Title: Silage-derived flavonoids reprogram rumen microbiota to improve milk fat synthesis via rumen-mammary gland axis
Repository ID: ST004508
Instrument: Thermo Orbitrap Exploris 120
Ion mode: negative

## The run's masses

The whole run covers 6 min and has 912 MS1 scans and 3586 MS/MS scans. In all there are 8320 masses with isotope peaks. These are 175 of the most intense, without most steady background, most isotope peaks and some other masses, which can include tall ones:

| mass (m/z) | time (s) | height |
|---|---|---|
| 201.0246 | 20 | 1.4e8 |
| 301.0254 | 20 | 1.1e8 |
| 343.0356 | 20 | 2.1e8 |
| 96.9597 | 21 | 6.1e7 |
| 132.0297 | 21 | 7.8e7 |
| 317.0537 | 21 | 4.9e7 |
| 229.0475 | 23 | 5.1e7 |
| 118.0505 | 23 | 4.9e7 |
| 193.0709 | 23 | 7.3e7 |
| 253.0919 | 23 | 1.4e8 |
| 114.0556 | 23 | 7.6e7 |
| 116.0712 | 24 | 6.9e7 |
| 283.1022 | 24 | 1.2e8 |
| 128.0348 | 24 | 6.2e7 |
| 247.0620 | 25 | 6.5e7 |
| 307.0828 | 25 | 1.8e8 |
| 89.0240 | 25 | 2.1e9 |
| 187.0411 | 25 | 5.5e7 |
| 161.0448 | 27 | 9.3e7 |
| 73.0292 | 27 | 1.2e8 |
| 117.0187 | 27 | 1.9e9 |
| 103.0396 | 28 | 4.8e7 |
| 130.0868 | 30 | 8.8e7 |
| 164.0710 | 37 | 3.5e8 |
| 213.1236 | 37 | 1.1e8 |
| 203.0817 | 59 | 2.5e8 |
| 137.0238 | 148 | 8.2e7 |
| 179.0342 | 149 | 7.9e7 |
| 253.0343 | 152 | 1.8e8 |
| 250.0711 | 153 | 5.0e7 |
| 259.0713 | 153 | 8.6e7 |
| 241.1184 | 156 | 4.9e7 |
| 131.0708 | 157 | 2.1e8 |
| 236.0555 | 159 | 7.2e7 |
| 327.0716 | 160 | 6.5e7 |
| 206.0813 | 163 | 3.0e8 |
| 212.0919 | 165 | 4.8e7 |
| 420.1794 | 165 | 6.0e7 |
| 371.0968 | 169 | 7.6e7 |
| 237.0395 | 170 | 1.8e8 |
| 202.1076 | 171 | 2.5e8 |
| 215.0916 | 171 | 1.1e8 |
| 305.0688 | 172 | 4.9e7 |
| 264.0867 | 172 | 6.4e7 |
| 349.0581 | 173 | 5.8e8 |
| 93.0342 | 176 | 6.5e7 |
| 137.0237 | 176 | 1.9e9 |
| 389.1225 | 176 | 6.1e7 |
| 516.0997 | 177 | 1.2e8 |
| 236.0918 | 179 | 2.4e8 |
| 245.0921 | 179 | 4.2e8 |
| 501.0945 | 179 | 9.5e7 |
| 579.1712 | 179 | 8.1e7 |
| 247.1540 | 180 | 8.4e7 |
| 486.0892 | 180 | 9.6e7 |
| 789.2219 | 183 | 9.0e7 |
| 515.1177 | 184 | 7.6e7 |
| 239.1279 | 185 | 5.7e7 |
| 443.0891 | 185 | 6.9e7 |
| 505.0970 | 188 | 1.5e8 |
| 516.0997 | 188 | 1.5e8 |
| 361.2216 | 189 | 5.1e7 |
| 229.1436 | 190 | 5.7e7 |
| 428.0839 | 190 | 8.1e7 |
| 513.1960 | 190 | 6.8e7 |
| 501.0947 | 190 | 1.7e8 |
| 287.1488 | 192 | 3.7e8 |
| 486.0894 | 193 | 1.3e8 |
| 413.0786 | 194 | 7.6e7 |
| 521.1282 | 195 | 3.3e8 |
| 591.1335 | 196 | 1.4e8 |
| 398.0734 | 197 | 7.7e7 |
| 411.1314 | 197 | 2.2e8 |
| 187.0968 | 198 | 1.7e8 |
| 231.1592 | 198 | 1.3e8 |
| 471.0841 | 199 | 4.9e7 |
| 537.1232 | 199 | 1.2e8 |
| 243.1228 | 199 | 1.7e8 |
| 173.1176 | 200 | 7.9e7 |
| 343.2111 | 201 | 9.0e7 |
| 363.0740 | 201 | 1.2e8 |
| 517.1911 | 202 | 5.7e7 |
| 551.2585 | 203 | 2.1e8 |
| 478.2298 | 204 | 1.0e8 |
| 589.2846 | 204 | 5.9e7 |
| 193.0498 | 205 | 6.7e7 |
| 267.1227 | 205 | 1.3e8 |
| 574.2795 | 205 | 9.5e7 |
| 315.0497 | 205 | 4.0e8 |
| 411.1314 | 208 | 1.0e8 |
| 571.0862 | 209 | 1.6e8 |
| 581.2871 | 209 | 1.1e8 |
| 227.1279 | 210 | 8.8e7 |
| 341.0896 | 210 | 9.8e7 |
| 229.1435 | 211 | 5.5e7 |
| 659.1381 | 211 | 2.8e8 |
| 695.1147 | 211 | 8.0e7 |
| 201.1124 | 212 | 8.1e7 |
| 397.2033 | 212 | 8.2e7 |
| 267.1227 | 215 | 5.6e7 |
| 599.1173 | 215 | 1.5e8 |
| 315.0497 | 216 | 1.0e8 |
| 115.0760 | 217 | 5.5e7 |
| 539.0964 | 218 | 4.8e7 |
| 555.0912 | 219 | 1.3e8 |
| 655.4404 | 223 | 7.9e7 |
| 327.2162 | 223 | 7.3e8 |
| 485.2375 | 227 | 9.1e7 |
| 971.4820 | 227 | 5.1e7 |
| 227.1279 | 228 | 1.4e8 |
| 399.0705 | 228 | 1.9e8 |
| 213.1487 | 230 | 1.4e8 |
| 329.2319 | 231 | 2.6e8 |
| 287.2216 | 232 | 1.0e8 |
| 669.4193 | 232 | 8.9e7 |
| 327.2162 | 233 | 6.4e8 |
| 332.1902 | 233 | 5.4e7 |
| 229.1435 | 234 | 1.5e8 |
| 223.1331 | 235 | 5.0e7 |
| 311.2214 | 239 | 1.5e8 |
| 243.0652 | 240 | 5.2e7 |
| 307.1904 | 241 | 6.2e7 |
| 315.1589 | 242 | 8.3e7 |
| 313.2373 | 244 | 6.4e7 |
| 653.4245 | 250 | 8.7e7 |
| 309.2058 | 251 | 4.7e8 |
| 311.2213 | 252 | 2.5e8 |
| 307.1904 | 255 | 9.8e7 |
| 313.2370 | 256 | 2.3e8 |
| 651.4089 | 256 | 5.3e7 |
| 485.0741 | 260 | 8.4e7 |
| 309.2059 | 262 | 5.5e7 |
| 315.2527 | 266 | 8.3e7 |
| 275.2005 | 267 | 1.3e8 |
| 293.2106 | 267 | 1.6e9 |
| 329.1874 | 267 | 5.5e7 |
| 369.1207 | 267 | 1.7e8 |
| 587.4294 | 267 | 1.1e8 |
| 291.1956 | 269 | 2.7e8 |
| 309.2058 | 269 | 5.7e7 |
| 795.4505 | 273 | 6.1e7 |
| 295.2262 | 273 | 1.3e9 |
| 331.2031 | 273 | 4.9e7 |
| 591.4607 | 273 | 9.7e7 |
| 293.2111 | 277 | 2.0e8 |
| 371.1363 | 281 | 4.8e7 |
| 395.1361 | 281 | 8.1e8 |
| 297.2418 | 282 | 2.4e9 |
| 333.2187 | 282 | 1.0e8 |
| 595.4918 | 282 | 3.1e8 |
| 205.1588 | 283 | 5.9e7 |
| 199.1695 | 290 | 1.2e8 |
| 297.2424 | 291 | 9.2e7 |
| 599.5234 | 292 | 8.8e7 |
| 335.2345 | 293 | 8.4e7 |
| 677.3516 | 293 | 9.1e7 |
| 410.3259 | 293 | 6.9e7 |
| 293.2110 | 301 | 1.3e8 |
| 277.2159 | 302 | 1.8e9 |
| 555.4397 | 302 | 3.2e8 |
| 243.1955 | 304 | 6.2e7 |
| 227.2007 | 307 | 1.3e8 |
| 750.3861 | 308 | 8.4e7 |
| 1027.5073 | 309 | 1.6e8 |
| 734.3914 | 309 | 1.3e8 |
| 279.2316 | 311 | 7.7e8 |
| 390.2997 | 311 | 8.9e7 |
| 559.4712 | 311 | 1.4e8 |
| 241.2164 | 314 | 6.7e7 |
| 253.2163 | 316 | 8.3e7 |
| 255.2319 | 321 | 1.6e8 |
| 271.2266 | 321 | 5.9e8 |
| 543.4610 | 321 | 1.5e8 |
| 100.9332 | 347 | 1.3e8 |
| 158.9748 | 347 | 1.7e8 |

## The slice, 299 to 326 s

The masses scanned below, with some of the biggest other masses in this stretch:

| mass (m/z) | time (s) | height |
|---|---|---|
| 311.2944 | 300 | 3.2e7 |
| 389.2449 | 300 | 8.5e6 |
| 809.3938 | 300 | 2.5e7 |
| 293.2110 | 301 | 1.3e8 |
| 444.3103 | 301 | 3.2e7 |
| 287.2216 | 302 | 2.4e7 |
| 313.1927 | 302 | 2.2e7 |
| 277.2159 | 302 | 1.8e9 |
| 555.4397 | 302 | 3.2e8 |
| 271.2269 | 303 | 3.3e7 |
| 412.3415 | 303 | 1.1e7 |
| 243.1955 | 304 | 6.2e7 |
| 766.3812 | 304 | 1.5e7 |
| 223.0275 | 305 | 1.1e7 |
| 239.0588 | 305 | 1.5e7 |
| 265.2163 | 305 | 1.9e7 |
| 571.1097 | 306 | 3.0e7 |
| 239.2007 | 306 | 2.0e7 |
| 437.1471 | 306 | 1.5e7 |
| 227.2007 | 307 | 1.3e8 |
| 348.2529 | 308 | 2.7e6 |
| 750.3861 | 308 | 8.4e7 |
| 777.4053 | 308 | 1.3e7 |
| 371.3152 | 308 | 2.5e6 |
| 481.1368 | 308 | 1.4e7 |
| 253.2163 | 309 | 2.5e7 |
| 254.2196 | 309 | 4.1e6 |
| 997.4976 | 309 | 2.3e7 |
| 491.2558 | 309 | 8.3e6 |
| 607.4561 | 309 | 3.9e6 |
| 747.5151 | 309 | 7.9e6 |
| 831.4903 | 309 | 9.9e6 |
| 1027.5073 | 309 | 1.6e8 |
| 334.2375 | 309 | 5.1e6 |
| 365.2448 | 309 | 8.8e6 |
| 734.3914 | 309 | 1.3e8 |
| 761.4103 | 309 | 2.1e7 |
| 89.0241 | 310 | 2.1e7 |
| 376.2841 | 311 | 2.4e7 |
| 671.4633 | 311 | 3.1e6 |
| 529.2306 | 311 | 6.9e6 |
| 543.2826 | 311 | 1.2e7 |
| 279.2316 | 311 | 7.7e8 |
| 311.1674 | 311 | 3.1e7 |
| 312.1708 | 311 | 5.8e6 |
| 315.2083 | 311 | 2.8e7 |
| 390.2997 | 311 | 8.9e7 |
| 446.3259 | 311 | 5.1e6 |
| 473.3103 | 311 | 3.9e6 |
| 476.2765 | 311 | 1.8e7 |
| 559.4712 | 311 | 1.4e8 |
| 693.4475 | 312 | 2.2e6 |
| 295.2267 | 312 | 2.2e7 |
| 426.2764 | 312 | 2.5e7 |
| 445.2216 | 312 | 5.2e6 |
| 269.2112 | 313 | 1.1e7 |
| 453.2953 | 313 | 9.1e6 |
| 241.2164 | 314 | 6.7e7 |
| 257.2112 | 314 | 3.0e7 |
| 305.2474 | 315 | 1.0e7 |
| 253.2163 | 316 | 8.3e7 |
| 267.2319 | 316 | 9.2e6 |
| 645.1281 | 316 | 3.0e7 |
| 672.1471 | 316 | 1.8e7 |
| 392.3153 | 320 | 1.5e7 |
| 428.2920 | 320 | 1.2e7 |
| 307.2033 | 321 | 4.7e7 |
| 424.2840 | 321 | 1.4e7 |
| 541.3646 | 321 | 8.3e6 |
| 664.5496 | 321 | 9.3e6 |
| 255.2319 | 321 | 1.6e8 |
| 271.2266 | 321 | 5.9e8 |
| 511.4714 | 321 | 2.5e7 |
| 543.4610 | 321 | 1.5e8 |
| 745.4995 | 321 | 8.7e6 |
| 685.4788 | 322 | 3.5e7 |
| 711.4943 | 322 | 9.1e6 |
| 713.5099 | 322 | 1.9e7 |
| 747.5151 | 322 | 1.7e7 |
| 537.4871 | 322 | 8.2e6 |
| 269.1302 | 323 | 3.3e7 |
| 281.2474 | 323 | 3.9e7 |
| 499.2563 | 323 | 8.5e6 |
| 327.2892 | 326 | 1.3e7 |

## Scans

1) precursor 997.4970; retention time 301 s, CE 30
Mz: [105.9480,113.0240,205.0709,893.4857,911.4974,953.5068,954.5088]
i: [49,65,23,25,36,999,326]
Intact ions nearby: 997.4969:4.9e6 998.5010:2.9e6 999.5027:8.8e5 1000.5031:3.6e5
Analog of 3-(4'O-Malonyl)Rha(1-2)Gal(1-2)GluA-Soyasaponenol B( NMR) (CC1OC(OC2C(OC3C(OC4CCC5(C)C(CCC6(C)C5CC=C5C7CC(C)(C)CC(O)C7(C)CCC56C)C4(C)CO)OC(C(=O)O)C(O)C3O)OC(CO)C(O)C2O)C(O)C(O)C1OC(=O)CC(=O)O); mass difference -30.0106, -CH2O. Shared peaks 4, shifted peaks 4. That gives C50H78O20 ([M-H]-). The scaffold is a hypothesis.
Peak formulas, by exact mass: 113.0240: C5H5O3-; 205.0709: C8H13O6-; 893.4857: C47H73O16-; 911.4974: C47H75O17- (C3H2O3 lost); 953.5068: C49H77O18- (CO2 lost)

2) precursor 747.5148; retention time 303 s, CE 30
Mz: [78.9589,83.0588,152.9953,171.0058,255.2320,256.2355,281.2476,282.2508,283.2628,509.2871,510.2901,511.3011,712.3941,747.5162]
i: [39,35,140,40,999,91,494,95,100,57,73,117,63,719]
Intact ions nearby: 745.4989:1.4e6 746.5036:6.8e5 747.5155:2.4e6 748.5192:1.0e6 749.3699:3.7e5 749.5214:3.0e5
Level 3: PG 16:0_18:1 | C40H77O10P | [M-H]-. Chain lengths come from the fragments; sn-positions and double-bond positions are open.
Peak formulas, by exact mass: 152.9953: C3H6O5P-; 255.2320: C16H31O2-; 281.2476: C18H33O2-; 283.2628: C18H35O2-; 509.2871: C24H46O9P-; 511.3011: C24H48O9P-; 747.5162: C40H76O10P- (precursor)

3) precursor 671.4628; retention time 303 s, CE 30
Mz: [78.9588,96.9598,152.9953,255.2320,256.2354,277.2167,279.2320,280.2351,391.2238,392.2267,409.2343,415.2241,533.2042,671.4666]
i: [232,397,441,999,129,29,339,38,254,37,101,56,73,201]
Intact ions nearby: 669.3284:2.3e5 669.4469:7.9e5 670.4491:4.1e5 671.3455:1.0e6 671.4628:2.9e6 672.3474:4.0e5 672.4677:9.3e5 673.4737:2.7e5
PA 16:0_18:2, C37H69O8P, [M-H]-; phosphatidic acid by its class-specific fragments. Double-bond positions are not determined.
Peak formulas, by exact mass: 78.9588: O3P-; 152.9953: C3H6O5P-; 255.2320: C16H31O2-; 279.2320: C18H31O2-; 391.2238: C19H36O6P-; 409.2343: C19H38O7P-; 415.2241: C21H36O6P-; 671.4666: C37H68O8P- (precursor)

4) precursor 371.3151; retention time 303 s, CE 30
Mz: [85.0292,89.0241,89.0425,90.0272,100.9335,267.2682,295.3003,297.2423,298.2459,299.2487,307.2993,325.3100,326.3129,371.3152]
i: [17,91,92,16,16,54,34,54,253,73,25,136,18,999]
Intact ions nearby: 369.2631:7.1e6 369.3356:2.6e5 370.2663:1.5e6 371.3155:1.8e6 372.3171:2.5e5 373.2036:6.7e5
Ion formula probably C22H43O4-.

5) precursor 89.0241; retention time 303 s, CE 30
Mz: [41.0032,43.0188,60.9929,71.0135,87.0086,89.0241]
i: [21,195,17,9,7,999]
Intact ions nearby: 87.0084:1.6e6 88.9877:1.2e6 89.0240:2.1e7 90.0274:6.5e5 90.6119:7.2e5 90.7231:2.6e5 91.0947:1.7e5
Composition C3H5O3-; not identified further. Possibly formed in the source. (p = 1.00).
Peak formulas, by exact mass: 41.0032: C2HO- (CH4O2 lost); 43.0188: C2H3O- (CH2O2 lost); 60.9929: CHO3- (C2H4 lost); 71.0135: C3H3O2- (H2O lost); 89.0241: C3H5O3- (precursor)

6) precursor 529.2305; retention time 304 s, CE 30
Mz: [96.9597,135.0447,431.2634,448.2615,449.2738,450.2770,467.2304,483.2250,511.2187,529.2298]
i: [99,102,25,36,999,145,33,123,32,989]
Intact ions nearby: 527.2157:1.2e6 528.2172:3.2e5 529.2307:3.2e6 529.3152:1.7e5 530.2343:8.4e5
Composition C22H41O12S-; not identified further. (p = 0.95).
Peak formulas, by exact mass: 96.9597: HO4S-; 135.0447: C8H7O2-; 449.2738: C22H41O9- (SO3 lost); 483.2250: C21H39O10S- (CH2O2 lost); 529.2298: C22H41O12S- (precursor)

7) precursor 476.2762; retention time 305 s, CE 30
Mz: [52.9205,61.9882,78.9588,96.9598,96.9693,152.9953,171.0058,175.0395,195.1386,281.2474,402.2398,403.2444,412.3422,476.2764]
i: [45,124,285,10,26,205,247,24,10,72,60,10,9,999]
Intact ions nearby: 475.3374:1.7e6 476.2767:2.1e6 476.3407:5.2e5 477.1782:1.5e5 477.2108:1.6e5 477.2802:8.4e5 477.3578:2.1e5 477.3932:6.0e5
Composition C23H43NO7P-; not identified further. (p = 0.97). Likely class: Glycerophospholipids.
Peak formulas, by exact mass: 78.9588: O3P-; 96.9693: H2O4P-; 152.9953: C3H6O5P-; 171.0058: C3H8O6P-; 175.0395: C10H7O3-; 281.2474: C18H33O2-; 402.2398: C20H37NO5P- (C3H6O2 lost); 476.2764: C23H43NO7P- (precursor)

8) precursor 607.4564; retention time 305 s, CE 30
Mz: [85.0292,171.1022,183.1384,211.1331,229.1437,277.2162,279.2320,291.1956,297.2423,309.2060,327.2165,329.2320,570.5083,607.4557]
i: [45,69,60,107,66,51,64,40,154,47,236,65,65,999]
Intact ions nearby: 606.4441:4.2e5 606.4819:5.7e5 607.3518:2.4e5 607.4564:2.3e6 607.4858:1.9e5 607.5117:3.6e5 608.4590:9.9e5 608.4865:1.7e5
Ion formula probably C36H63O7-. (p = 0.65).
Peak formulas, by exact mass: 85.0292: C4H5O2-; 171.1022: C9H15O3-; 183.1384: C11H19O2-; 211.1331: C12H19O3-; 229.1437: C12H21O4-; 277.2162: C18H29O2-; 279.2320: C18H31O2-; 291.1956: C18H27O3-; 297.2423: C18H33O3-; 309.2060: C18H29O4-; 327.2165: C18H31O5-; 329.2320: C18H33O5-; 607.4557: C36H63O7- (precursor)

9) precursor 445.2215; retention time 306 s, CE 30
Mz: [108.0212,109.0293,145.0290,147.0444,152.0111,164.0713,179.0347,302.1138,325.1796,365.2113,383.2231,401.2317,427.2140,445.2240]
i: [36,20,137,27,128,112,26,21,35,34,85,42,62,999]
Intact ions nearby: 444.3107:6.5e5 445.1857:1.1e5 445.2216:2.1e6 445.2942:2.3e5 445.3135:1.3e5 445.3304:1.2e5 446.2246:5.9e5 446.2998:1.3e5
Likely formula C25H34O7 ([M-H]-, ion C25H33O7-). (p = 0.96).
Peak formulas, by exact mass: 108.0212: C6H4O2-•; 109.0293: C6H5O2-; 145.0290: C9H5O2-; 147.0444: C9H7O2-; 152.0111: C7H4O4-•; 179.0347: C9H7O4-; 325.1796: C21H25O3-; 365.2113: C24H29O3- (CH4O4 lost); 401.2317: C24H33O5- (CO2 lost); 445.2240: C25H33O7- (precursor)

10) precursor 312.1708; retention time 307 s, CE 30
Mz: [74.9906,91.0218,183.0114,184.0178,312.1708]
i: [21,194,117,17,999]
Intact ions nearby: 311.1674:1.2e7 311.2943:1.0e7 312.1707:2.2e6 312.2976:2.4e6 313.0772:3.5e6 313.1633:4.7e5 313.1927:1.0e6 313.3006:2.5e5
Likely formula C17H28O3S ([M-H]-, ion C17H27O3S-). The selected precursor is its M+1 isotope peak. (p = 0.81) The spectrum may be mixed.

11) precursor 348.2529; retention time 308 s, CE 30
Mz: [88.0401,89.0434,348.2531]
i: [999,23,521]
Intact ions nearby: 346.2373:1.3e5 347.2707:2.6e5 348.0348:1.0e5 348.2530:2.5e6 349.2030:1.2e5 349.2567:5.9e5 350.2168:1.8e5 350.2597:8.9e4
A weak lead: FA 18:3 amide of alanine, C21H35NO3, [M-H]-. (p = 0.54).
Peak formulas, by exact mass: 88.0401: C3H6NO2-; 348.2531: C21H34NO3- (precursor)

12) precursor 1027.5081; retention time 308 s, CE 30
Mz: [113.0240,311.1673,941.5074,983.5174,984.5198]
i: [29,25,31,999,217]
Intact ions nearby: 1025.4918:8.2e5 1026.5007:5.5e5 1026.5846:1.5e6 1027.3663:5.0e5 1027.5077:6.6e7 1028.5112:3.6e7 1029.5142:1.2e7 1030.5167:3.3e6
Likely formula C51H80O21 ([M-H]-, ion C51H79O21-). (p = 0.98). Likely class: Prenol lipids.
Peak formulas, by exact mass: 983.5174: C50H79O19- (CO2 lost)
Structure candidates for C51H80O21 [M-H]-, most likely first: 3-(4'O-Malonyl)Rha(1-2)Gal(1-2)GluA-Soyasaponenol B( NMR), CC1OC(OC2C(OC3C(OC4CCC5(C)C(CCC6(C)C5CC=C5C7CC(C)(C)CC(O)C7(C)CCC56C)C4(C)CO)OC(C(=O)O)C(O)C3O)OC(CO)C(O)C2O)C(O)C(O)C1OC(=O)CC(=O)O: 16%; CC1OC(OC2CCC3(C)C(CCC4(C)C3C=CC35OCC6(CCC(C)(C)CC63)C(O)CC45C)C2(C)CO)C(OC2OC(COC(=O)CC(=O)O)C(O)C(O)C2O)C(OC2OC(CO)C(O)C(O)C2O)C1O: 6%; other: 78%

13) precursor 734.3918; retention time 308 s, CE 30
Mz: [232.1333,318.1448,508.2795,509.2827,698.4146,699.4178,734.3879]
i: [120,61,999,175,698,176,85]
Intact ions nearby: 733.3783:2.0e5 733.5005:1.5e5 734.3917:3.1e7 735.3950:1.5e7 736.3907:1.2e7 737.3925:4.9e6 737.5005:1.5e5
Likely Antioxidant TH-1790, Cc1cc(C(C)(C)C)c(O)c(C)c1Cn1c(=O)n(Cc2c(C)cc(C(C)(C)C)c(O)c2C)c(=O)n(Cc2c(C)cc(C(C)(C)C)c(O)c2C)c1=O or a close isomer (C42H57N3O6, [M+Cl]-). (p = 0.81). Likely class: Benzene and substituted derivatives.
Peak formulas, by exact mass: 232.1333: C14H18NO2-; 318.1448: C16H20N3O4-; 508.2795: C29H38N3O5-; 698.4146: C42H56N3O6- (HCl lost); 734.3879: C42H57ClN3O6- (precursor)
Structure candidates for C42H57N3O6 [M+Cl]-, most likely first: Antioxidant TH-1790, Cc1cc(C(C)(C)C)c(O)c(C)c1Cn1c(=O)n(Cc2c(C)cc(C(C)(C)C)c(O)c2C)c(=O)n(Cc2c(C)cc(C(C)(C)C)c(O)c2C)c1=O: 37%; CCCCc1cc(C)c(Cn2c(=O)n(Cc3c(C)cc(CCCC)c(O)c3C)c(=O)n(Cc3c(C)cc(CCCC)c(O)c3C)c2=O)c(C)c1O: 10%; Cc1c(O)cc(C(C)(C)C)c(C)c1Cn1c(=O)n(Cc2c(C)c(O)cc(C(C)(C)C)c2C)c(=O)n(Cc2c(C)c(O)cc(C(C)(C)C)c2C)c1=O: 10%; CCC(C)c1cc(C)c(Cn2c(=O)n(Cc3c(C)cc(C(C)CC)c(O)c3C)c(=O)n(Cc3c(C)cc(C(C)CC)c(O)c3C)c2=O)c(C)c1O: 5%; CC(C)c1cc(Cn2c(=O)n(Cc3cc(C(C)C)c(O)c(C(C)C)c3)c(=O)n(Cc3cc(C(C)C)c(O)c(C(C)C)c3)c2=O)cc(C(C)C)c1O: 5%; other: 33%

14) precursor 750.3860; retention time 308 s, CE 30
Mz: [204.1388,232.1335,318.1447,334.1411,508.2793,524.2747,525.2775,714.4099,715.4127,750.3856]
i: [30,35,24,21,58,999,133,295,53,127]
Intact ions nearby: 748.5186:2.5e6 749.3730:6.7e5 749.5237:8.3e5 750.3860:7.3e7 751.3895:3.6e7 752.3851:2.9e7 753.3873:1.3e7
Ion formula probably C42H57ClN3O7-. (p = 0.50).
Peak formulas, by exact mass: 508.2793: C29H38N3O5-; 524.2747: C29H38N3O6-; 714.4099: C42H56N3O7- (HCl lost); 750.3856: C42H57ClN3O7- (precursor)

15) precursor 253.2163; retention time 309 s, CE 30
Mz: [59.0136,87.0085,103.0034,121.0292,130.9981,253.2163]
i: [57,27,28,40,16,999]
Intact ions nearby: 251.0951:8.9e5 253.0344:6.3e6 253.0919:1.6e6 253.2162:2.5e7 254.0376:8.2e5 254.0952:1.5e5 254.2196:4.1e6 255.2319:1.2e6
Composition C16H29O2-; not identified further. Possibly formed in the source.

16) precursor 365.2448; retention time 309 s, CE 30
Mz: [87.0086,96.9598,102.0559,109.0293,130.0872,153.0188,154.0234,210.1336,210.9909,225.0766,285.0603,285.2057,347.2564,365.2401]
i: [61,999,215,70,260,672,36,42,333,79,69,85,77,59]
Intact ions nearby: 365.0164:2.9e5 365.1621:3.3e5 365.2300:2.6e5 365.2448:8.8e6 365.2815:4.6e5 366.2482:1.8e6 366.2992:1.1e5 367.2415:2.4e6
Low-mass fragments fit 130.0872 C6H12NO2-, 109.0293 C6H5O2-, 102.0559 C4H8NO2-, 87.0086 C3H3O3-.

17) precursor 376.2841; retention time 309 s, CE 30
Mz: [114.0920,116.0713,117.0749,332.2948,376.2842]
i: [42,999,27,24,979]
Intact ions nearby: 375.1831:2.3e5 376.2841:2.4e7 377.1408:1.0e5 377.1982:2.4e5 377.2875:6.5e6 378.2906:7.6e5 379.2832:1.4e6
Probably FA 18:3 amide of valine, C23H39NO3, as [M-H]-. (p = 0.75).
Peak formulas, by exact mass: 114.0920: C6H12NO-; 116.0713: C5H10NO2-; 376.2842: C23H38NO3- (precursor)

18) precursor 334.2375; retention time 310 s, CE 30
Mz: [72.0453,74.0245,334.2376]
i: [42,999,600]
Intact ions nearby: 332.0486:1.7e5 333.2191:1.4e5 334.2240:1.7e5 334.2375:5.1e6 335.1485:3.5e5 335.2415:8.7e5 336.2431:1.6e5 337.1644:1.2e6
Probably FA 18:3 amide of glycine, C20H33NO3, as [M-H]-. (p = 0.75).
Peak formulas, by exact mass: 72.0453: C3H6NO-; 74.0245: C2H4NO2-; 334.2376: C20H32NO3- (precursor)

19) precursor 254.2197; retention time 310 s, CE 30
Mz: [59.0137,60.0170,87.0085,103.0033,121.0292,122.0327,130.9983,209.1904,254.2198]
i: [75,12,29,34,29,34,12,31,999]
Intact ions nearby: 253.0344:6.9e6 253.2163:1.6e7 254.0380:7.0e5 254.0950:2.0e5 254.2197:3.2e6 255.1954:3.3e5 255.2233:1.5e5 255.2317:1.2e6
Composition C16H29O2-; not identified further. The selected precursor is its M+1 isotope peak.

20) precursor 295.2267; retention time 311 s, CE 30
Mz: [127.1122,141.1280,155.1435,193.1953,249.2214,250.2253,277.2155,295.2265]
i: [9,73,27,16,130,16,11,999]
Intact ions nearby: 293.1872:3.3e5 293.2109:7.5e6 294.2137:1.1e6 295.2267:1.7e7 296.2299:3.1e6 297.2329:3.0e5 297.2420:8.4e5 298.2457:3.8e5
C18H32O3, seen as [M-H]-: FA 18:2;O. Compound class: fatty acid.
Peak formulas, by exact mass: 127.1122: C8H15O-; 141.1280: C9H17O-; 155.1435: C10H19O-; 249.2214: C17H29O- (CH2O2 lost); 277.2155: C18H29O2- (H2O lost); 295.2265: C18H31O3- (precursor)

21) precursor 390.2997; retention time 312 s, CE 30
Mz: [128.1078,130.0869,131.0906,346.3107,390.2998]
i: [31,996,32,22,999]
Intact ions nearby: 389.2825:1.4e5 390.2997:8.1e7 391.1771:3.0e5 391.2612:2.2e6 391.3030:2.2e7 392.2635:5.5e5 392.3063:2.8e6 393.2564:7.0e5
A weak lead: FA 18:3 amide of leucine, C24H41NO3, [M-H]-. (p = 0.51).
Peak formulas, by exact mass: 130.0869: C6H12NO2-; 390.2998: C24H40NO3- (precursor)

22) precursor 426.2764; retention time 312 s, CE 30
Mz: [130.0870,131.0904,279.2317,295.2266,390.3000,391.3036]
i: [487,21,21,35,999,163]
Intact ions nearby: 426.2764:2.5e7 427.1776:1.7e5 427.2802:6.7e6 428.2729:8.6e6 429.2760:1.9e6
Elutes with scan 21, and together they fit one molecule, C24H41NO3, as [M-H]- there and [M+Cl]- here. So this ion is probably C24H41ClNO3-.
Peak formulas, by exact mass: 130.0870: C6H12NO2-; 390.3000: C24H40NO3- (HCl lost)

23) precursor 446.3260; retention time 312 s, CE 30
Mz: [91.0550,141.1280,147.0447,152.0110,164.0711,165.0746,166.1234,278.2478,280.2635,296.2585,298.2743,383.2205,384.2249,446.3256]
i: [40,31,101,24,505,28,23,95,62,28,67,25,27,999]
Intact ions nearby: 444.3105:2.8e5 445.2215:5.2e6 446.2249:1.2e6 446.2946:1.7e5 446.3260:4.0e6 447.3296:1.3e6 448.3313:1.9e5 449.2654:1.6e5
Composition C27H44NO4-; not identified further. (p = 1.00). Likely class: Carboxylic acids and derivatives.
Peak formulas, by exact mass: 91.0550: C7H7-; 141.1280: C9H17O-; 147.0447: C9H7O2-; 164.0711: C9H10NO2-; 166.1234: C10H16NO-; 278.2478: C18H32NO-; 280.2635: C18H34NO-; 296.2585: C18H34NO2-; 298.2743: C18H36NO2-; 446.3256: C27H44NO4- (precursor)

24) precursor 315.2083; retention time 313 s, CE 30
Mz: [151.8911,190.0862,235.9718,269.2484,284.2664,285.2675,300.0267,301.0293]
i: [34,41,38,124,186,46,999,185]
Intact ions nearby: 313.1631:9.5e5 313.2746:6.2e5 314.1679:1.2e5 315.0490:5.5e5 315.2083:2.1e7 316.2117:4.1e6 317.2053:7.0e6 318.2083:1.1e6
Composition C18H32ClO2-; not identified further. Another ion of the same compound would help confirm this.

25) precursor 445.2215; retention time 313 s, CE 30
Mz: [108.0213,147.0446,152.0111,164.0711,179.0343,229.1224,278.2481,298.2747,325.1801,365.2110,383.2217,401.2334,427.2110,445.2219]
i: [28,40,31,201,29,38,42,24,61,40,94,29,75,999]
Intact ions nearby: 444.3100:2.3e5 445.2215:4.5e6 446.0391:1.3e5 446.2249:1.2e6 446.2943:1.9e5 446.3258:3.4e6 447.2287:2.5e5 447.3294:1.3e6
Likely formula C25H34O7 ([M-H]-, ion C25H33O7-). (p = 0.97).
Peak formulas, by exact mass: 108.0213: C6H4O2-•; 147.0446: C9H7O2-; 152.0111: C7H4O4-•; 179.0343: C9H7O4-; 229.1224: C15H17O2-; 325.1801: C21H25O3-; 365.2110: C24H29O3- (CH4O4 lost); 383.2217: C24H31O4- (CH2O3 lost); 427.2110: C25H31O6- (H2O lost); 445.2219: C25H33O7- (precursor)

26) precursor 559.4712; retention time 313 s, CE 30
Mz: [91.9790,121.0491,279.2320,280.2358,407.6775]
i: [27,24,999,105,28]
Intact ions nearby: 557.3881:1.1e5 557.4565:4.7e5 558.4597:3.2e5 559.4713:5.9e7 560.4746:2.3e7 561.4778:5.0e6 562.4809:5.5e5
Appears at about the same time as scan 24, and together they fit one molecule, C18H32O2, as [M+Cl]- there and [2M-H]- here. So this ion is probably C36H63O4-.
Peak formulas, by exact mass: 279.2320: C18H31O2-

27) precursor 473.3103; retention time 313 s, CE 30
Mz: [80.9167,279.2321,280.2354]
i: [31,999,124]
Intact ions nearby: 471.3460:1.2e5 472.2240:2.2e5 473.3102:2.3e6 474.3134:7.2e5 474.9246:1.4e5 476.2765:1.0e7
Candidate ion formulas, none certain: C25H45O8- 0.88.

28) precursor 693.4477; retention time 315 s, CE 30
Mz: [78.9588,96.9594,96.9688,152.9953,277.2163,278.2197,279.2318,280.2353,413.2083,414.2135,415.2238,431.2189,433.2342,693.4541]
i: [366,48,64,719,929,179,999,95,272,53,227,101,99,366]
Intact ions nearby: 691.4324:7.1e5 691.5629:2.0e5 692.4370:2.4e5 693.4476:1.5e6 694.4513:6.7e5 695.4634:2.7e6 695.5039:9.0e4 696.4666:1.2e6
The fragments point to phosphatidic acid: PA 18:2_18:3, C39H67O8P, [M-H]-. Chain lengths come from the fragments; sn-positions and double-bond positions are open.
Peak formulas, by exact mass: 78.9588: O3P-; 96.9688: H2O4P-; 152.9953: C3H6O5P-; 277.2163: C18H29O2-; 279.2318: C18H31O2-; 413.2083: C21H34O6P-; 415.2238: C21H36O6P-; 431.2189: C21H36O7P-; 433.2342: C21H38O7P-; 693.4541: C39H66O8P- (precursor)

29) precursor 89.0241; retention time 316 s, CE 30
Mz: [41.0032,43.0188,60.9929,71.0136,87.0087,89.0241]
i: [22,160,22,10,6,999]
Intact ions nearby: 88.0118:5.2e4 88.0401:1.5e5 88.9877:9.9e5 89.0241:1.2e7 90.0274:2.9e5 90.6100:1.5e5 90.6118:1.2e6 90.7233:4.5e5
Composition C3H5O3-; not identified further. Possibly formed in the source. (p = 1.00).
Peak formulas, by exact mass: 41.0032: C2HO- (CH4O2 lost); 43.0188: C2H3O- (CH2O2 lost); 60.9929: CHO3- (C2H4 lost); 71.0136: C3H3O2- (H2O lost); 89.0241: C3H5O3- (precursor)

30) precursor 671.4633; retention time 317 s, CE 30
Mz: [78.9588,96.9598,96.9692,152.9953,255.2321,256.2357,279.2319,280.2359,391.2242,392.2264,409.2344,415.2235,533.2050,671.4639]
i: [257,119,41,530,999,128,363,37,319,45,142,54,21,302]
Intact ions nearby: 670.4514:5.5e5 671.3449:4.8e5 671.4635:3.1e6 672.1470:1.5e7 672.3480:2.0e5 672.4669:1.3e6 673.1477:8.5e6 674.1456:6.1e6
Composition C37H68O8P-; not identified further. (p = 1.00). Likely class: Glycerophospholipids.
Peak formulas, by exact mass: 78.9588: O3P-; 96.9692: H2O4P-; 152.9953: C3H6O5P-; 255.2321: C16H31O2-; 279.2319: C18H31O2-; 391.2242: C19H36O6P-; 409.2344: C19H38O7P-; 415.2235: C21H36O6P-; 671.4639: C37H68O8P- (precursor)

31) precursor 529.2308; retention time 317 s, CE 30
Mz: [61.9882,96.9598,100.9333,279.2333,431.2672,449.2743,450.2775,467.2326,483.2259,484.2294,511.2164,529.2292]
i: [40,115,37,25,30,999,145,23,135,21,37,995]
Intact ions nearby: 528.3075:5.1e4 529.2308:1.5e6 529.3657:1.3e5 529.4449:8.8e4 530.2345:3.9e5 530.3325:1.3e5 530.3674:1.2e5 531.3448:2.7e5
Composition C22H41O12S-; not identified further. (p = 0.95).
Peak formulas, by exact mass: 96.9598: HO4S-; 449.2743: C22H41O9- (SO3 lost); 483.2259: C21H39O10S- (CH2O2 lost); 529.2292: C22H41O12S- (precursor)

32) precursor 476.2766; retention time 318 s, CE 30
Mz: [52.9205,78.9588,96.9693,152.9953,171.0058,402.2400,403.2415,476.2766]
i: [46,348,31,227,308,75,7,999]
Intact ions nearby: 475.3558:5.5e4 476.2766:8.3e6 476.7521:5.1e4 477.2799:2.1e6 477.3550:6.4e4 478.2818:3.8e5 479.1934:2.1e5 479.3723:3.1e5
Composition C23H43NO7P-; not identified further. (p = 0.97). Likely class: Glycerophospholipids.
Peak formulas, by exact mass: 78.9588: O3P-; 96.9693: H2O4P-; 152.9953: C3H6O5P-; 171.0058: C3H8O6P-; 402.2400: C20H37NO5P- (C3H6O2 lost); 476.2766: C23H43NO7P- (precursor)

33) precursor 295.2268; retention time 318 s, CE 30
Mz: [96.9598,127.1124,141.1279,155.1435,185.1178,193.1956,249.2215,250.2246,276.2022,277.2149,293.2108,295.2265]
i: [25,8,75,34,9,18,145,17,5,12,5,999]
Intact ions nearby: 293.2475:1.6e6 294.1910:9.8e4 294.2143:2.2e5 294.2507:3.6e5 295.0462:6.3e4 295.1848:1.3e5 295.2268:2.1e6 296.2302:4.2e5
Lipid FA 18:2;O (C18H32O3, [M-H]-), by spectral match. (fatty acid).
Peak formulas, by exact mass: 127.1124: C8H15O-; 141.1279: C9H17O-; 155.1435: C10H19O-; 249.2215: C17H29O- (CH2O2 lost); 295.2265: C18H31O3- (precursor)

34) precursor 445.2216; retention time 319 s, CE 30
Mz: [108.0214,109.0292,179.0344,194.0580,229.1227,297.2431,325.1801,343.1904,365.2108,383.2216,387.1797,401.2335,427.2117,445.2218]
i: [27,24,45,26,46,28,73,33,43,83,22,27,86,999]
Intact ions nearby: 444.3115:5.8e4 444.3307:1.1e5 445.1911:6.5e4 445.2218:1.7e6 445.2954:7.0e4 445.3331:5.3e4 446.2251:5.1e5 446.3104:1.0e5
Likely formula C25H34O7 ([M-H]-, ion C25H33O7-). (p = 0.95).
Peak formulas, by exact mass: 108.0214: C6H4O2-•; 109.0292: C6H5O2-; 179.0344: C9H7O4-; 194.0580: C10H10O4-•; 229.1227: C15H17O2-; 325.1801: C21H25O3-; 343.1904: C21H27O4-; 365.2108: C24H29O3- (CH4O4 lost); 383.2216: C24H31O4- (CH2O3 lost); 387.1797: C22H27O6- (C3H6O lost); 427.2117: C25H31O6- (H2O lost); 445.2218: C25H33O7- (precursor)

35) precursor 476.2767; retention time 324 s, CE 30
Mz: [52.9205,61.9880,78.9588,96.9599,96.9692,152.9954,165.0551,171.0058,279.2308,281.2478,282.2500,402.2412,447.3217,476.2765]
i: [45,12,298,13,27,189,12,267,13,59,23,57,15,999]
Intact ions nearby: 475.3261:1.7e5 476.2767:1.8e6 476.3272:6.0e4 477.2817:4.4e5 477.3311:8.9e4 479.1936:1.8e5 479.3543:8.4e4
Composition C23H43NO7P-; not identified further. (p = 0.97). Likely class: Glycerophospholipids.
Peak formulas, by exact mass: 78.9588: O3P-; 96.9692: H2O4P-; 152.9954: C3H6O5P-; 165.0551: C9H9O3-; 171.0058: C3H8O6P-; 281.2478: C18H33O2-; 402.2412: C20H37NO5P- (C3H6O2 lost); 476.2765: C23H43NO7P- (precursor)

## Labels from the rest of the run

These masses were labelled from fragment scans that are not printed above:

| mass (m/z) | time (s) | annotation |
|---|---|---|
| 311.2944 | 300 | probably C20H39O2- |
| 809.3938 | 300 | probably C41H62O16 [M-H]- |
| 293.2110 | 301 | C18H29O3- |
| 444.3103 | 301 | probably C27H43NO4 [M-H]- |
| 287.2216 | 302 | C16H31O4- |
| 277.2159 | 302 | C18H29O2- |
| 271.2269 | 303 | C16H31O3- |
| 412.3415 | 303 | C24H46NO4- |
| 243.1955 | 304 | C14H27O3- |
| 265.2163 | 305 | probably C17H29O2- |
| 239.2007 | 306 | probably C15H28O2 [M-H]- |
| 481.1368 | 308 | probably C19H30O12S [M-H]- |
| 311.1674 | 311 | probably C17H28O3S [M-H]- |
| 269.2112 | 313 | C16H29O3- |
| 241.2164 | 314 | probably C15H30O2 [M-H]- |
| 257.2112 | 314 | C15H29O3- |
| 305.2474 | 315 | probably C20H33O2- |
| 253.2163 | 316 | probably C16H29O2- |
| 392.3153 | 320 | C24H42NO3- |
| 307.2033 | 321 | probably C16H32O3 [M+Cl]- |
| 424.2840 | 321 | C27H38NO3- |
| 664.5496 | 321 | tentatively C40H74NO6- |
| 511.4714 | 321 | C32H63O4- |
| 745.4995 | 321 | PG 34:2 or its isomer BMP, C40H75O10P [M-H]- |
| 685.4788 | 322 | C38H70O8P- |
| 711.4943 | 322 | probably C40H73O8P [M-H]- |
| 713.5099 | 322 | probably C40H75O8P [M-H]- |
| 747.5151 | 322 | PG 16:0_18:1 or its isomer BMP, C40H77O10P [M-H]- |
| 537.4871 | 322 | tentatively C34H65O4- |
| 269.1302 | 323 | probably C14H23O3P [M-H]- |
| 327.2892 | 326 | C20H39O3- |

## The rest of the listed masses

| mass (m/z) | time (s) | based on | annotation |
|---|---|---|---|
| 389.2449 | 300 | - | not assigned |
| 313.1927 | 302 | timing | probably [M+Cl]- of the molecule that gives 277.2159 (C18H30O2) |
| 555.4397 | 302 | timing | probably [2M-H]- of the molecule that gives 277.2159 (C18H30O2) |
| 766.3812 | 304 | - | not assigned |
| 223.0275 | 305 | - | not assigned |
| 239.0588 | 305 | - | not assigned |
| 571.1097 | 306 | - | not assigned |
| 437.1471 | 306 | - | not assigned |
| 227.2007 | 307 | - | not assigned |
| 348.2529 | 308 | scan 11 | tentatively FA 18:3 amide of alanine, C21H35NO3 [M-H]- |
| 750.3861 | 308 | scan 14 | tentatively C42H57ClN3O7- |
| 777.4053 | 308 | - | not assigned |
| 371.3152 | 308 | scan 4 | tentatively C22H43O4- |
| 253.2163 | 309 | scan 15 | probably C16H29O2- |
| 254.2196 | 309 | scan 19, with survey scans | probably an isotope peak of 253.2163 |
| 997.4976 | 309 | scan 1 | probably C50H78O20 [M-H]- |
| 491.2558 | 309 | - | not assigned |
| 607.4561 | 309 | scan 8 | tentatively C36H63O7- |
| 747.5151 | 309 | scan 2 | PG 16:0_18:1 or its isomer BMP, C40H77O10P [M-H]- |
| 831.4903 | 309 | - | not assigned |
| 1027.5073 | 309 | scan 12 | probably C51H80O21 [M-H]- |
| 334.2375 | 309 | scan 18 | likely FA 18:3 amide of glycine, C20H33NO3 [M-H]- |
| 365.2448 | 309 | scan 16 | not assigned |
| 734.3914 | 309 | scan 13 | likely Antioxidant TH-1790 or an isomer, C42H57N3O6 [M+Cl]-, usually a lab contaminant |
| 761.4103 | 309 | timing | probably [M+NO3]- of the molecule that gives 734.3914 (likely Antioxidant TH-1790 or an isomer), usually a lab contaminant |
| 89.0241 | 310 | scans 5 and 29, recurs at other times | C3H5O3- (perhaps background, or a peak's tail) |
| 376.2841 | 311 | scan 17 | likely FA 18:3 amide of valine, C23H39NO3 [M-H]- |
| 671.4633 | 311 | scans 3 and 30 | PA 16:0_18:2, C37H69O8P [M-H]- |
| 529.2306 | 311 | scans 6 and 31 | C22H41O12S- |
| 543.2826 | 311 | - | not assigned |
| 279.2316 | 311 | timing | probably [M-H]- of the molecule that gives 315.2083 (C18H32O2) |
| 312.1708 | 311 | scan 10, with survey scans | probably an isotope peak of 311.1674 |
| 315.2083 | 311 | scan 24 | probably C18H32ClO2-, which with 279.2316 and 559.4712 fits [M+Cl]- of C18H32O2 |
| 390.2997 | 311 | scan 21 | tentatively FA 18:3 amide of leucine, C24H41NO3 [M-H]- |
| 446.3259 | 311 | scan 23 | C27H44NO4- |
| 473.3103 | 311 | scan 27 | not assigned |
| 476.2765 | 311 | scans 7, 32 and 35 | C23H43NO7P- |
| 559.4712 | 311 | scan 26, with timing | probably [2M-H]- of the molecule that gives 315.2083 (C18H32O2) |
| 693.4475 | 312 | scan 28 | PA 18:2_18:3, C39H67O8P [M-H]- |
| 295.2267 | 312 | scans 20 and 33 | putatively FA 18:2;O, C18H32O3 [M-H]- |
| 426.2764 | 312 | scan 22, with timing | probably [M+Cl]- of the molecule that gives 390.2997 (tentatively FA 18:3 amide of leucine) |
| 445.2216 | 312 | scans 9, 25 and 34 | probably C25H34O7 [M-H]- |
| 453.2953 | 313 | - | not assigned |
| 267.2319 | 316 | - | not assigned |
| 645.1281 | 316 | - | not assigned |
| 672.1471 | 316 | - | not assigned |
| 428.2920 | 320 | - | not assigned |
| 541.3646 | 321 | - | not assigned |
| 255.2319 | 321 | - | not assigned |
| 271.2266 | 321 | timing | probably [M-H]- of the molecule that gives 307.2033 (C16H32O3) |
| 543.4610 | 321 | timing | probably [2M-H]- of the molecule that gives 307.2033 (C16H32O3) |
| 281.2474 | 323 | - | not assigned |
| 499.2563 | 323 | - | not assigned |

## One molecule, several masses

- At 302 s, 3 masses probably come from one molecule, C18H30O2: 277.2159 [M-H]-, 313.1927 [M+Cl]- and 555.4397 [2M-H]-.
- At 309 s, 2 masses probably come from one molecule, likely Antioxidant TH-1790 or an isomer (C42H57N3O6), usually a lab contaminant: 734.3914 [M+Cl]- and 761.4103 [M+NO3]-.
- At 311 s, 2 masses probably come from one molecule, tentatively FA 18:3 amide of leucine (C24H41NO3): 390.2997 [M-H]- and 426.2764 [M+Cl]-.
- At 311 s, 3 masses probably come from one molecule, C18H32O2: 315.2083 [M+Cl]-, 279.2316 [M-H]- and 559.4712 [2M-H]-.
- At 321 s, 3 masses probably come from one molecule, C16H32O3: 307.2033 [M+Cl]-, 271.2266 [M-H]- and 543.4610 [2M-H]-.